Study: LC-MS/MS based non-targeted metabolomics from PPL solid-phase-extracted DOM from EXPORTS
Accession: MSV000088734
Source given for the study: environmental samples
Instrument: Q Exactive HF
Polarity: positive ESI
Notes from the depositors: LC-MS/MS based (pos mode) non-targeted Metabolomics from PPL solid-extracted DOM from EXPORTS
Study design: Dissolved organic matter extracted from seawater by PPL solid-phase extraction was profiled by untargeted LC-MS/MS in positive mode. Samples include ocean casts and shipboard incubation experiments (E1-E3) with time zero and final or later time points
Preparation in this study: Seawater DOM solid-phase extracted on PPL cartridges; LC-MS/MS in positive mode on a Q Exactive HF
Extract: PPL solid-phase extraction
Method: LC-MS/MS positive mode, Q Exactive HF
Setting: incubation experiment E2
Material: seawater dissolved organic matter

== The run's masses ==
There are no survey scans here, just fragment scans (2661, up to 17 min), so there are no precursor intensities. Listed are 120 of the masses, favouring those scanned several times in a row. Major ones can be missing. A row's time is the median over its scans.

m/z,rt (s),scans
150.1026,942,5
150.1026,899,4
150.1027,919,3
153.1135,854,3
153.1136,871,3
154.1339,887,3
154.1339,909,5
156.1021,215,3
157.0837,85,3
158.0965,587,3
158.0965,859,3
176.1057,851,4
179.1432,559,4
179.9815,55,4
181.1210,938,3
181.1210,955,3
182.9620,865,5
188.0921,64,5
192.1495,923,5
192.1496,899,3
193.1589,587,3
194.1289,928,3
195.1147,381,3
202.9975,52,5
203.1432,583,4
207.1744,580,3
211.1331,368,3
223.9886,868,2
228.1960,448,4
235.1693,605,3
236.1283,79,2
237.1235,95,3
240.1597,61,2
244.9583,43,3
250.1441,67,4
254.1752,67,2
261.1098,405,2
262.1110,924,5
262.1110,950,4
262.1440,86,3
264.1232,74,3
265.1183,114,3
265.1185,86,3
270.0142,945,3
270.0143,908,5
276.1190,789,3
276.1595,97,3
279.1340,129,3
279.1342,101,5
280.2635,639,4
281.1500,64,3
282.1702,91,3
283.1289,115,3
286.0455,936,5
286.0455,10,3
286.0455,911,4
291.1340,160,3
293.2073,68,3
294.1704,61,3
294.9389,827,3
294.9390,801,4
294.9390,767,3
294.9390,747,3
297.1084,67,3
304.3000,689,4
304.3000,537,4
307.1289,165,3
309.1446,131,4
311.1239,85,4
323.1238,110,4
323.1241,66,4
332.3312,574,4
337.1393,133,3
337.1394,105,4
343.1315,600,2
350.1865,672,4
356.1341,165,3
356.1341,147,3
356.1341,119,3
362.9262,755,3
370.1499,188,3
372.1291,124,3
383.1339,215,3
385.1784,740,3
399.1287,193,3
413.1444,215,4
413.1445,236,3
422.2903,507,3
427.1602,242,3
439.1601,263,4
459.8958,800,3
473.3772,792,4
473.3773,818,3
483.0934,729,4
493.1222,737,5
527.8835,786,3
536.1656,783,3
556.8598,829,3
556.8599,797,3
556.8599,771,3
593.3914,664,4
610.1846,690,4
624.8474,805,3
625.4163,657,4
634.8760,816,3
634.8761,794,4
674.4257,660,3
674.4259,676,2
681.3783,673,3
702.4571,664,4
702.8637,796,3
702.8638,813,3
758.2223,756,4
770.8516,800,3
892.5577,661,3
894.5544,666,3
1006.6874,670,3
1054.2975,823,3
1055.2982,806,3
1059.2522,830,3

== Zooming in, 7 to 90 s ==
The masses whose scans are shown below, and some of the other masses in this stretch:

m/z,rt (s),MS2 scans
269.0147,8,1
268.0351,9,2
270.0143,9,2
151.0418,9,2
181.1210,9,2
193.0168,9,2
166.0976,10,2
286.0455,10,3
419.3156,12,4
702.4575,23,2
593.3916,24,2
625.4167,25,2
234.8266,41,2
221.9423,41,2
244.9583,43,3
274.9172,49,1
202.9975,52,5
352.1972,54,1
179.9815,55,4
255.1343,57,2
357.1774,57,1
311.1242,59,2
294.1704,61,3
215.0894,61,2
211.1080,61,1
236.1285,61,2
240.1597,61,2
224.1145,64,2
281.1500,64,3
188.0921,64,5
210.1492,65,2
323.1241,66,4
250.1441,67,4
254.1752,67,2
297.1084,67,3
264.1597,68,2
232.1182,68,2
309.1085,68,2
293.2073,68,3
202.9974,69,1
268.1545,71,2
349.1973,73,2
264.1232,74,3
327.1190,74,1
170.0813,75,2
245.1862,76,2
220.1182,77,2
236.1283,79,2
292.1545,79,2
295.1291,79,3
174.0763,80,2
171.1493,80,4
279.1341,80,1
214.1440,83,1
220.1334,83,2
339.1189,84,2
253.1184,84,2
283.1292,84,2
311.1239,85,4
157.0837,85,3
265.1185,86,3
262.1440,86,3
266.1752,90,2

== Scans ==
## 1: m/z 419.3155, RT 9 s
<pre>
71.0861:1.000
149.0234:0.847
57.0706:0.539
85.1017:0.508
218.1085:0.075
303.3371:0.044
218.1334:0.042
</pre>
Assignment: The ion is C26H43O4+. Likely class: Benzene and substituted derivatives.
Assigned peaks:
  149.0234 = C8H5O3+
  85.1017 = C6H13+
  71.0861 = C5H11+
  57.0706 = C4H9+

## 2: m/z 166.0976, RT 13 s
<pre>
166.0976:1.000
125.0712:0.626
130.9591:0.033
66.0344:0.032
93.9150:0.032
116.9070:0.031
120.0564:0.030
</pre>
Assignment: The ion is C8H12N3O+.
Assigned peaks:
  166.0976 = C8H12N3O+ (precursor)
  125.0712 = C6H9N2O+ loss of C2H3N
  120.0564 = C6H6N3+ loss of C2H6O
  66.0344 = C4H4N+ loss of C4H8N2O

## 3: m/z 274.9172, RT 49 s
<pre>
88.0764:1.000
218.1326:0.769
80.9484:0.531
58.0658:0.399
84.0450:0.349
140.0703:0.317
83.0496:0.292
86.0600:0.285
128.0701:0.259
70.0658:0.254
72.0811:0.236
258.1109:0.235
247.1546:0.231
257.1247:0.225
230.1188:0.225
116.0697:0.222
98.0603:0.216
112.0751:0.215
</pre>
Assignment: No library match. No formula scored well. Low-mass fragments fit 72.0811 C4H10N+, 70.0658 C4H8N+, 58.0658 C3H8N+.

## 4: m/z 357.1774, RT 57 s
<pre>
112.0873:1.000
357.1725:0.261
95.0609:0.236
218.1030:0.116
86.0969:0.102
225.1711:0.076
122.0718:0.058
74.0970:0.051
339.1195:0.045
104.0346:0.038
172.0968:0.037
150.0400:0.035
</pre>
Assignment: C15H25N4O6+; most likely C15H24N4O6 as [M+H]+. No structure assigned.
Possible structures for C15H24N4O6 [M+H]+ (probability):
  CCC(C)C(NC(=O)C(O)C(O)C(=O)O)C(=O)NCCc1cnc[nH]1 (in silico) (0.15)
  something else (0.85)
Assigned peaks:
  225.1711 = C11H21N4O+ loss of C4H4O5
  218.1030 = C9H16NO5+ loss of C6H9N3O
  122.0718 = C6H8N3+
  112.0873 = C5H10N3+
  95.0609 = C5H7N2+
  86.0969 = C5H12N+
  74.0970 = C4H12N+

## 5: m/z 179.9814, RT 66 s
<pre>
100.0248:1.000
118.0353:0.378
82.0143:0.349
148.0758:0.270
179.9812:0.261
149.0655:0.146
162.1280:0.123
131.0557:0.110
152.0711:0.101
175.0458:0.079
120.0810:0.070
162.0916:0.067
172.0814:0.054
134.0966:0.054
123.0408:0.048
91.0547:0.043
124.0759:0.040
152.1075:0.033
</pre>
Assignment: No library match. No formula scored well. Losses from the precursor: SO3 to 100.0248.

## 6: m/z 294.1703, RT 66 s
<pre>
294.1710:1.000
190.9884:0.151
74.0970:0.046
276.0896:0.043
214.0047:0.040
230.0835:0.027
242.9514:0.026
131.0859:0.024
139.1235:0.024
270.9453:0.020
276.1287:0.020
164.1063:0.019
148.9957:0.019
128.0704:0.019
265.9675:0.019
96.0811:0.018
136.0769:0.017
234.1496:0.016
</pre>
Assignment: Tentative composition C16H24NO4+. A better scan would help confirm this.

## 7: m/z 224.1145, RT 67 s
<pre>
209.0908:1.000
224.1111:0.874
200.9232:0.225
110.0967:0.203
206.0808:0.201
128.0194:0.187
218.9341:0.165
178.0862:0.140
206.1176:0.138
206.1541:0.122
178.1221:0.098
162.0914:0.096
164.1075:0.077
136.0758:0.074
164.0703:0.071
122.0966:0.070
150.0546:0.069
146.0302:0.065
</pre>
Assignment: Tentative composition C9H14N5O2+.
Possible structures for C9H13N5O2 [M+H]+ (probability):
  8-(dimethylamino)-3,7-dimethylpurine-2,6-dione, CN(C)c1nc2c(c(=O)[nH]c(=O)n2C)n1C (0.36)
  8-(dimethylamino)-1,3-dimethyl-7H-purine-2,6-dione, CN(C)c1nc2c([nH]1)c(=O)n(C)c(=O)n2C (0.04)
  something else (0.60)
Assigned peaks:
  209.0908 = C8H11N5O2+•
  206.0808 = C9H10N4O2+•
  178.0862 = C8H10N4O+•
  110.0967 = C7H12N+ loss of C2H2N4O2

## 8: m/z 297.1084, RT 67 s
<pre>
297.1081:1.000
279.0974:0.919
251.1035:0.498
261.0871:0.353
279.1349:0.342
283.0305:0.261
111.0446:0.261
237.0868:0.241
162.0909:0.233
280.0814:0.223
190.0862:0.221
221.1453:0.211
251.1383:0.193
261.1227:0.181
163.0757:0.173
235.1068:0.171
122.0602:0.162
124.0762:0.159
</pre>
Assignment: C13H17N2O6+; most likely C13H16N2O6 as [M+H]+. No structure assigned.

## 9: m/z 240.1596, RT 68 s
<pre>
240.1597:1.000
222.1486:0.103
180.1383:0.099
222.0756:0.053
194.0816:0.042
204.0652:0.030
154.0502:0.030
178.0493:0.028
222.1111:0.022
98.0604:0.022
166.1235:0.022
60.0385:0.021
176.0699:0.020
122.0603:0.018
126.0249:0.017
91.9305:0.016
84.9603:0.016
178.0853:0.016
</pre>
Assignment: The ion is C13H22NO3+.

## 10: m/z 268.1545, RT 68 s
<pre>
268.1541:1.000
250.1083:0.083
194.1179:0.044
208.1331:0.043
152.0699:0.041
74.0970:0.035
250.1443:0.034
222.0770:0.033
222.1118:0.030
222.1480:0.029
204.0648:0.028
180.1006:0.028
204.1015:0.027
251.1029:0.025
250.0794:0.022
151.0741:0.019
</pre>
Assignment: The ion is C14H22NO4+. A better scan would help confirm this.

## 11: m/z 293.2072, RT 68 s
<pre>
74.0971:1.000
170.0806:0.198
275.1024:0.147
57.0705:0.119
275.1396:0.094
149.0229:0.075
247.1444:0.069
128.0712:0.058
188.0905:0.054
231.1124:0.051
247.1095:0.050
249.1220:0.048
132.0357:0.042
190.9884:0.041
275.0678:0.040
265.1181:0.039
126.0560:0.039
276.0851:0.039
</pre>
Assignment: Tentative composition C13H29N2O5+. Another ion of the same compound would help confirm this.
Assigned peaks:
  128.0712 = C6H10NO2+
  74.0971 = C4H12N+
  57.0705 = C4H9+

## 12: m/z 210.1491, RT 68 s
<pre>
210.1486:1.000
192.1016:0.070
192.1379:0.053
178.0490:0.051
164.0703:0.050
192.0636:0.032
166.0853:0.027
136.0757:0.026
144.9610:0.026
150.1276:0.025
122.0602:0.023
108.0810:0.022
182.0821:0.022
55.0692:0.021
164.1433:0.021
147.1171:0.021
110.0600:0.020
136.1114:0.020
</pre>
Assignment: C12H20NO2+; most likely C12H19NO2 as [M+H]+. No structure assigned.

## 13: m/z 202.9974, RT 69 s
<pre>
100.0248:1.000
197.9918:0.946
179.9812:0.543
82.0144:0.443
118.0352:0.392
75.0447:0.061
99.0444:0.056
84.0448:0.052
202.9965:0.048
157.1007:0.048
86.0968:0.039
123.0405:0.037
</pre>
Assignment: Probably not a sample metabolite as such: magnesium adduct ion, MgC4H7N2O4S+.

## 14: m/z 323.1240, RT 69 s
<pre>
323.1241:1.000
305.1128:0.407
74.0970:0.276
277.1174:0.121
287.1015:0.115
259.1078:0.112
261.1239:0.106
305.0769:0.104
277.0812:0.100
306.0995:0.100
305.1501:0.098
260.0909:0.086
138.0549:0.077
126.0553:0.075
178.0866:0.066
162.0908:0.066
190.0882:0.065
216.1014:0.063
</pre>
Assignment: The ion is C15H19N2O6+. A better scan would help confirm this.

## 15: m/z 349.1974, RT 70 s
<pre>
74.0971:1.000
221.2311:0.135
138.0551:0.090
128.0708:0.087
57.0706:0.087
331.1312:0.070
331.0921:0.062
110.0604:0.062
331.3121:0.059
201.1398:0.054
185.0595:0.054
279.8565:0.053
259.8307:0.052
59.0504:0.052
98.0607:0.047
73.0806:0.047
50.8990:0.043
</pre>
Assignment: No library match. Ranked ion formulas (unconfirmed): C15H29N2O7+, score 0.38. Low-mass fragments fit 138.0551 C7H8NO2+, 128.0708 C6H10NO2+, 110.0604 C6H8NO+, 74.0971 C4H12N+, 57.0706 C4H9+.

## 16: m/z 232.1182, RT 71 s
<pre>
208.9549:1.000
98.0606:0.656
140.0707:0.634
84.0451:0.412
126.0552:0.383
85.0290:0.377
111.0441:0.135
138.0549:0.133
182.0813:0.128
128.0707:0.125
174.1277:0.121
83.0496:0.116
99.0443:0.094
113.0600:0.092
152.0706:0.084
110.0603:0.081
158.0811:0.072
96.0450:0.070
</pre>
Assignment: Tentative composition C10H18NO5+.
Assigned peaks:
  182.0813 = C9H12NO3+
  158.0811 = C7H12NO3+ loss of C3H6O2
  152.0706 = C8H10NO2+
  140.0707 = C7H10NO2+ loss of C3H8O3
  138.0549 = C7H8NO2+
  128.0707 = C6H10NO2+ loss of C4H8O3
  126.0552 = C6H8NO2+ loss of C4H10O3
  113.0600 = C6H9O2+ loss of C4H9NO3
  111.0441 = C6H7O2+ loss of C4H11NO3
  110.0603 = C6H8NO+ loss of C4H10O4
  99.0443 = C5H7O2+ loss of C5H11NO3
  98.0606 = C5H8NO+ loss of C5H10O4
  96.0450 = C5H6NO+ loss of C5H12O4
  85.0290 = C4H5O2+ loss of C6H13NO3
  84.0451 = C4H6NO+ loss of C6H12O4
  83.0496 = C5H7O+ loss of C5H11NO4

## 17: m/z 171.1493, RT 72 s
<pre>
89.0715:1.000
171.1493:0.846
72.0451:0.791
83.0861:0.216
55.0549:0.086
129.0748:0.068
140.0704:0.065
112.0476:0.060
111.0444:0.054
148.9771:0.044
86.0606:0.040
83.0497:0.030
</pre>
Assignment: C9H19N2O+; most likely C9H18N2O as [M+H]+. No structure assigned.
Possible structures for C9H18N2O [M+H]+ (probability):
  3-Cyclohexyl-1,1-dimethylurea, CN(C)C(=O)NC1CCCCC1 (0.14)
  something else (0.86)
Assigned peaks:
  171.1493 = C9H19N2O+ (precursor)
  89.0715 = C3H9N2O+ loss of C6H10
  83.0861 = C6H11+ loss of C3H8N2O
  72.0451 = C3H6NO+ loss of C6H13N
  55.0549 = C4H7+ loss of C5H12N2O

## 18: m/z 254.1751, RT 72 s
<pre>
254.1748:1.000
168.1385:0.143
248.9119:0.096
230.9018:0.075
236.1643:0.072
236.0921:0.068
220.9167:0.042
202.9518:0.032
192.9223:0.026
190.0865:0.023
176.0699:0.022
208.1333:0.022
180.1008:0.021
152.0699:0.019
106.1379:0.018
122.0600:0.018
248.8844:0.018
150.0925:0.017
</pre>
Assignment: Tentative composition C14H24NO3+. A better scan would help confirm this.

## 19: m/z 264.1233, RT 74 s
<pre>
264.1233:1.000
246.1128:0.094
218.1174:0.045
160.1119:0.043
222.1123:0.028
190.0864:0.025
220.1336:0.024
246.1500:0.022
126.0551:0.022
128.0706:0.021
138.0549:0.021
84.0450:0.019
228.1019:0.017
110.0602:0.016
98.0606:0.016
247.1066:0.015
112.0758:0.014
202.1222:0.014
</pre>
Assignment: C14H18NO4+; most likely C14H17NO4 as [M+H]+. No structure assigned.
Assigned peaks:
  264.1233 = C14H18NO4+ (precursor)
  246.1128 = C14H16NO3+ loss of H2O
  228.1019 = C14H14NO2+ loss of 2 H2O
  222.1123 = C12H16NO3+ loss of C2H2O
  220.1336 = C13H18NO2+ loss of CO2
  218.1174 = C13H16NO2+ loss of CH2O2
  190.0864 = C11H12NO2+ loss of C3H6O2
  160.1119 = C11H14N+ loss of C3H4O4
  138.0549 = C7H8NO2+ loss of C7H10O2
  128.0706 = C6H10NO2+ loss of C8H8O2
  126.0551 = C6H8NO2+ loss of C8H10O2
  112.0758 = C6H10NO+ loss of C8H8O3
  110.0602 = C6H8NO+ loss of C8H10O3
  98.0606 = C5H8NO+ loss of C9H10O3
  84.0450 = C4H6NO+ loss of C10H12O3

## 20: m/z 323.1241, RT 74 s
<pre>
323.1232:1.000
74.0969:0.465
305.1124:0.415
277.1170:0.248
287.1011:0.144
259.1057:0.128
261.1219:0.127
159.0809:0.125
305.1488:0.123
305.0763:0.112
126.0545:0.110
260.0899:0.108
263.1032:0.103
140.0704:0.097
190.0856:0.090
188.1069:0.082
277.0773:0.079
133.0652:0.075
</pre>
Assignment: The ion is C15H19N2O6+. A better scan would help confirm this.
Assigned peaks:
  323.1232 = C15H19N2O6+ (precursor)
  263.1032 = C13H15N2O4+ loss of C2H4O2
  259.1057 = C11H17NO6+•
  188.1069 = C12H14NO+ loss of C3H5NO5
  159.0809 = C11H11O+ loss of C4H8N2O5
  140.0704 = C7H10NO2+ loss of C8H9NO4
  133.0652 = C9H9O+ loss of C6H10N2O5
  126.0545 = C6H8NO2+ loss of C9H11NO4
  74.0969 = C4H12N+

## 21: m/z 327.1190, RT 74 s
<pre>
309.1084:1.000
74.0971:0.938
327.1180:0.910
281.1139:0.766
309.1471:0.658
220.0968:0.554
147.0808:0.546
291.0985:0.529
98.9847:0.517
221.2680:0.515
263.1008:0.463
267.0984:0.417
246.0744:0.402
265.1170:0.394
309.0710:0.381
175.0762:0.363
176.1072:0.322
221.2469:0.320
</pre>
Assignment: C14H19N2O7+; most likely C14H18N2O7 as [M+H]+. No structure assigned.
Possible structures for C14H18N2O7 [M+H]+ (probability):
  Humilixanthin, O=C(O)C1=CC(=CC=NC(CCCO)C(=O)O)CC(C(=O)O)N1 (0.38)
  something else (0.62)
Assigned peaks:
  327.1180 = C14H19N2O7+ (precursor)
  309.1084 = C14H17N2O6+ loss of H2O
  291.0985 = C14H15N2O5+ loss of 2 H2O
  281.1139 = C13H17N2O5+ loss of CH2O2
  267.0984 = C12H15N2O5+ loss of C2H4O2
  246.0744 = C10H14O7+•
  220.0968 = C12H14NO3+ loss of C2H5NO4
  176.1072 = C11H14NO+ loss of C3H5NO6
  175.0762 = C11H11O2+ loss of C3H8N2O5
  147.0808 = C10H11O+ loss of C4H8N2O6
  74.0971 = C4H12N+

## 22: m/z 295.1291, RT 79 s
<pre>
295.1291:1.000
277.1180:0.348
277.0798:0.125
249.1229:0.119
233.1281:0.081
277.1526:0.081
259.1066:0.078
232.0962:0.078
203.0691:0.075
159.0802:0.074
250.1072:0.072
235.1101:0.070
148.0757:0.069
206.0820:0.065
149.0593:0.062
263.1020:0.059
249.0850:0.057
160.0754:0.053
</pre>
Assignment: C14H19N2O5+; most likely C14H18N2O5 as [M+H]+. No structure assigned.

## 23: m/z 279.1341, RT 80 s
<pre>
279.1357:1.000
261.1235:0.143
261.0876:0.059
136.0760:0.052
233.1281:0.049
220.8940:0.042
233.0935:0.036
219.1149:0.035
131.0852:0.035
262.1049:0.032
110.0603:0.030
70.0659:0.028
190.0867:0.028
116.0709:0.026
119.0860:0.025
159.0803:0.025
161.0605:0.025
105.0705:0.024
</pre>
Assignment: C14H19N2O4+; most likely C14H18N2O4 as [M+H]+. No structure assigned.
Assigned peaks:
  279.1357 = C14H19N2O4+ (precursor)
  261.1235 = C14H17N2O3+ loss of H2O
  233.0935 = C12H13N2O3+ loss of C2H6O
  190.0867 = C11H12NO2+ loss of C3H7NO2
  161.0605 = C10H9O2+ loss of C4H10N2O2
  159.0803 = C11H11O+ loss of C3H8N2O3
  136.0760 = C8H10NO+ loss of C6H9NO3
  131.0852 = C10H11+ loss of C4H8N2O4
  119.0860 = C9H11+ loss of C5H8N2O4
  116.0709 = C5H10NO2+ loss of C9H9NO2
  110.0603 = C6H8NO+ loss of C8H11NO3
  105.0705 = C8H9+ loss of C6H10N2O4
  70.0659 = C4H8N+

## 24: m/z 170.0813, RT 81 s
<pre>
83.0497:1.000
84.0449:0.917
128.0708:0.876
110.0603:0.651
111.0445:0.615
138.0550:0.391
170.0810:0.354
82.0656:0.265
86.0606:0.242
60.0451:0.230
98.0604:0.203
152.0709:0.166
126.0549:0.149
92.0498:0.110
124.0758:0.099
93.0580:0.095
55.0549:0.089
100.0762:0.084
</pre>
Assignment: The ion is C8H12NO3+.
Assigned peaks:
  170.0810 = C8H12NO3+ (precursor)
  152.0709 = C8H10NO2+ loss of H2O
  138.0550 = C7H8NO2+ loss of CH4O
  128.0708 = C6H10NO2+ loss of C2H2O
  126.0549 = C6H8NO2+ loss of C2H4O
  124.0758 = C7H10NO+ loss of CH2O2
  111.0445 = C6H7O2+ loss of C2H5NO
  110.0603 = C6H8NO+ loss of C2H4O2
  100.0762 = C5H10NO+ loss of C3H2O2
  98.0604 = C5H8NO+ loss of C3H4O2
  92.0498 = C6H6N+ loss of C2H6O3
  86.0606 = C4H8NO+ loss of C4H4O2
  84.0449 = C4H6NO+ loss of C4H6O2
  83.0497 = C5H7O+ loss of C3H5NO2
  82.0656 = C5H8N+ loss of C3H4O3
  60.0451 = C2H6NO+ loss of C6H6O2
  55.0549 = C4H7+ loss of C4H5NO3

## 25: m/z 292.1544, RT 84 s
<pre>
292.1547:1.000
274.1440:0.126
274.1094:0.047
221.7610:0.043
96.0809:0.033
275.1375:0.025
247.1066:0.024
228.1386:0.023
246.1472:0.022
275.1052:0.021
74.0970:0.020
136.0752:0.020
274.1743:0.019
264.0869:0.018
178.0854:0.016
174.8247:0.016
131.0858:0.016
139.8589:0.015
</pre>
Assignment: The ion is C16H22NO4+.

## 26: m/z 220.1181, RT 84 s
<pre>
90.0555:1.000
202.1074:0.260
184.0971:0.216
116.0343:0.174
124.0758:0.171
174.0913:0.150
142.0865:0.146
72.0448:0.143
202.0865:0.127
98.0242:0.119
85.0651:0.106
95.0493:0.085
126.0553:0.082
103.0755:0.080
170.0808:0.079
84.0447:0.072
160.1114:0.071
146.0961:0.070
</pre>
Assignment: Tentative: pantothenic acid (C9H17NO5, [M+H]+), O=C(O)CCNC(=O)C(O)C(C)(C)CO, or a close isomer.
Assigned peaks:
  202.1074 = C9H16NO4+ loss of H2O
  184.0971 = C9H14NO3+ loss of 2 H2O
  142.0865 = C7H12NO2+ loss of C2H6O3
  124.0758 = C7H10NO+
  116.0343 = C4H6NO3+ loss of C5H12O2
  103.0755 = C5H11O2+ loss of C4H7NO3
  98.0242 = C4H4NO2+
  95.0493 = C6H7O+
  90.0555 = C3H8NO2+ loss of C6H10O3
  85.0651 = C5H9O+ loss of C4H9NO4
  72.0448 = C3H6NO+ loss of C6H12O4

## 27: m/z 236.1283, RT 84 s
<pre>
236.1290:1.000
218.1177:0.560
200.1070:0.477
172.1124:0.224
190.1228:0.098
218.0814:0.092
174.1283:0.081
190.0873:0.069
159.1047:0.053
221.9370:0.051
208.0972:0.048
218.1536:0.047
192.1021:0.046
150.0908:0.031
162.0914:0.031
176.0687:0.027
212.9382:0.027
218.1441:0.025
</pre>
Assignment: C13H18NO3+; most likely C13H17NO3 as [M+H]+. No structure assigned.
Possible structures for C13H17NO3 [M+H]+ (probability):
  Virosine B, O=C1C=C2CC3C(O)CC2(O1)C1CCCCN31 (0.08)
  O=C1C=C2CC(O)C3CC2(O1)C1CCCCN31 (0.04)
  something else (0.88)
Assigned peaks:
  236.1290 = C13H18NO3+ (precursor)
  218.1177 = C13H16NO2+ loss of H2O
  208.0972 = C11H14NO3+ loss of C2H4
  200.1070 = C13H14NO+ loss of 2 H2O
  192.1021 = C11H14NO2+ loss of C2H4O
  190.1228 = C12H16NO+ loss of CH2O2
  190.0873 = C11H12NO2+ loss of C2H6O
  174.1283 = C12H16N+ loss of CH2O3
  172.1124 = C12H14N+ loss of CH2O2 + H2O
  162.0914 = C10H12NO+ loss of C3H6O2

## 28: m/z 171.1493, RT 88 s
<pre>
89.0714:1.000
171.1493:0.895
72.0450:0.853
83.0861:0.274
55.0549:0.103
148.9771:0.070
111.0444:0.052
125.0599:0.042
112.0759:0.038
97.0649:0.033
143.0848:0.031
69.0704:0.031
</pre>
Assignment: C9H19N2O+; most likely C9H18N2O as [M+H]+. No structure assigned.
Possible structures for C9H18N2O [M+H]+ (probability):
  3-Cyclohexyl-1,1-dimethylurea, CN(C)C(=O)NC1CCCCC1 (0.14)
  something else (0.86)
Assigned peaks:
  171.1493 = C9H19N2O+ (precursor)
  89.0714 = C3H9N2O+ loss of C6H10
  83.0861 = C6H11+ loss of C3H8N2O
  72.0450 = C3H6NO+ loss of C6H13N
  55.0549 = C4H7+ loss of C5H12N2O

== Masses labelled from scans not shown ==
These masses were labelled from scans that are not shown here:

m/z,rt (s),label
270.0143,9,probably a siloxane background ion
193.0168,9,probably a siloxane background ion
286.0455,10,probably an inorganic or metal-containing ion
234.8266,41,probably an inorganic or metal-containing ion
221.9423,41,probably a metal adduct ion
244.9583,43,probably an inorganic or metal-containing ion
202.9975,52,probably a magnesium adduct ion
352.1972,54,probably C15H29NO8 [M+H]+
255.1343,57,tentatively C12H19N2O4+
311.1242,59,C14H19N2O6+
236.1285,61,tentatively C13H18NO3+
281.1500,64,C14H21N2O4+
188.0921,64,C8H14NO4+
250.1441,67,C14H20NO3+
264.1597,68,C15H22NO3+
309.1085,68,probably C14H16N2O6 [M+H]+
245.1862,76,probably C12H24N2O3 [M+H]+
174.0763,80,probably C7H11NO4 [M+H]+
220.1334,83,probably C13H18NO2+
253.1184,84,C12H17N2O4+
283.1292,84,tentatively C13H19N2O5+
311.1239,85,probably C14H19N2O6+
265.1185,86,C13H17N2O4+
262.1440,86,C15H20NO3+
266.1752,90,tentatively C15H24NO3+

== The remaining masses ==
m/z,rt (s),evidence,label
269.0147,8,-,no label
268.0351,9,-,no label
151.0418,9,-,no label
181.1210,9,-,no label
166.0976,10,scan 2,C8H12N3O+
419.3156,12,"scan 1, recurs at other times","C26H43O4+ (perhaps background, or a peak's tail)"
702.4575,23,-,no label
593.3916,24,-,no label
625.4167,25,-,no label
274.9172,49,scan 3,no label
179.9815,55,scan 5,no label
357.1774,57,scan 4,probably C15H24N4O6 [M+H]+
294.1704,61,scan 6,tentatively C16H24NO4+
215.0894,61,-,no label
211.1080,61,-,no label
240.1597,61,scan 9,probably C13H22NO3+
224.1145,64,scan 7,tentatively C9H14N5O2+
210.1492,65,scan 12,probably C12H19NO2 [M+H]+
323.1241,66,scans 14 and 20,probably C15H19N2O6+
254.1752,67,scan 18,tentatively C14H24NO3+
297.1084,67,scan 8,probably C13H16N2O6 [M+H]+
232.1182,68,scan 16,tentatively C10H18NO5+
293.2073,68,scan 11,tentatively C13H29N2O5+
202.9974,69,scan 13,probably a magnesium adduct ion
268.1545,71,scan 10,probably C14H22NO4+
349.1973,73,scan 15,no label
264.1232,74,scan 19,probably C14H17NO4 [M+H]+
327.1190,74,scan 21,probably C14H18N2O7 [M+H]+
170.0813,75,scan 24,C8H12NO3+
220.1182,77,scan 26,"tentatively pantothenic acid or an isomer, C9H17NO5 [M+H]+"
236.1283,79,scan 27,probably C13H17NO3 [M+H]+
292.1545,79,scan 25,probably C16H22NO4+
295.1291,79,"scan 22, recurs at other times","probably C14H18N2O5 [M+H]+ (perhaps background, or a peak's tail)"
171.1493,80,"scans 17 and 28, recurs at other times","probably C9H18N2O [M+H]+ (perhaps background, or a peak's tail)"
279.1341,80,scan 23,probably C14H18N2O4 [M+H]+
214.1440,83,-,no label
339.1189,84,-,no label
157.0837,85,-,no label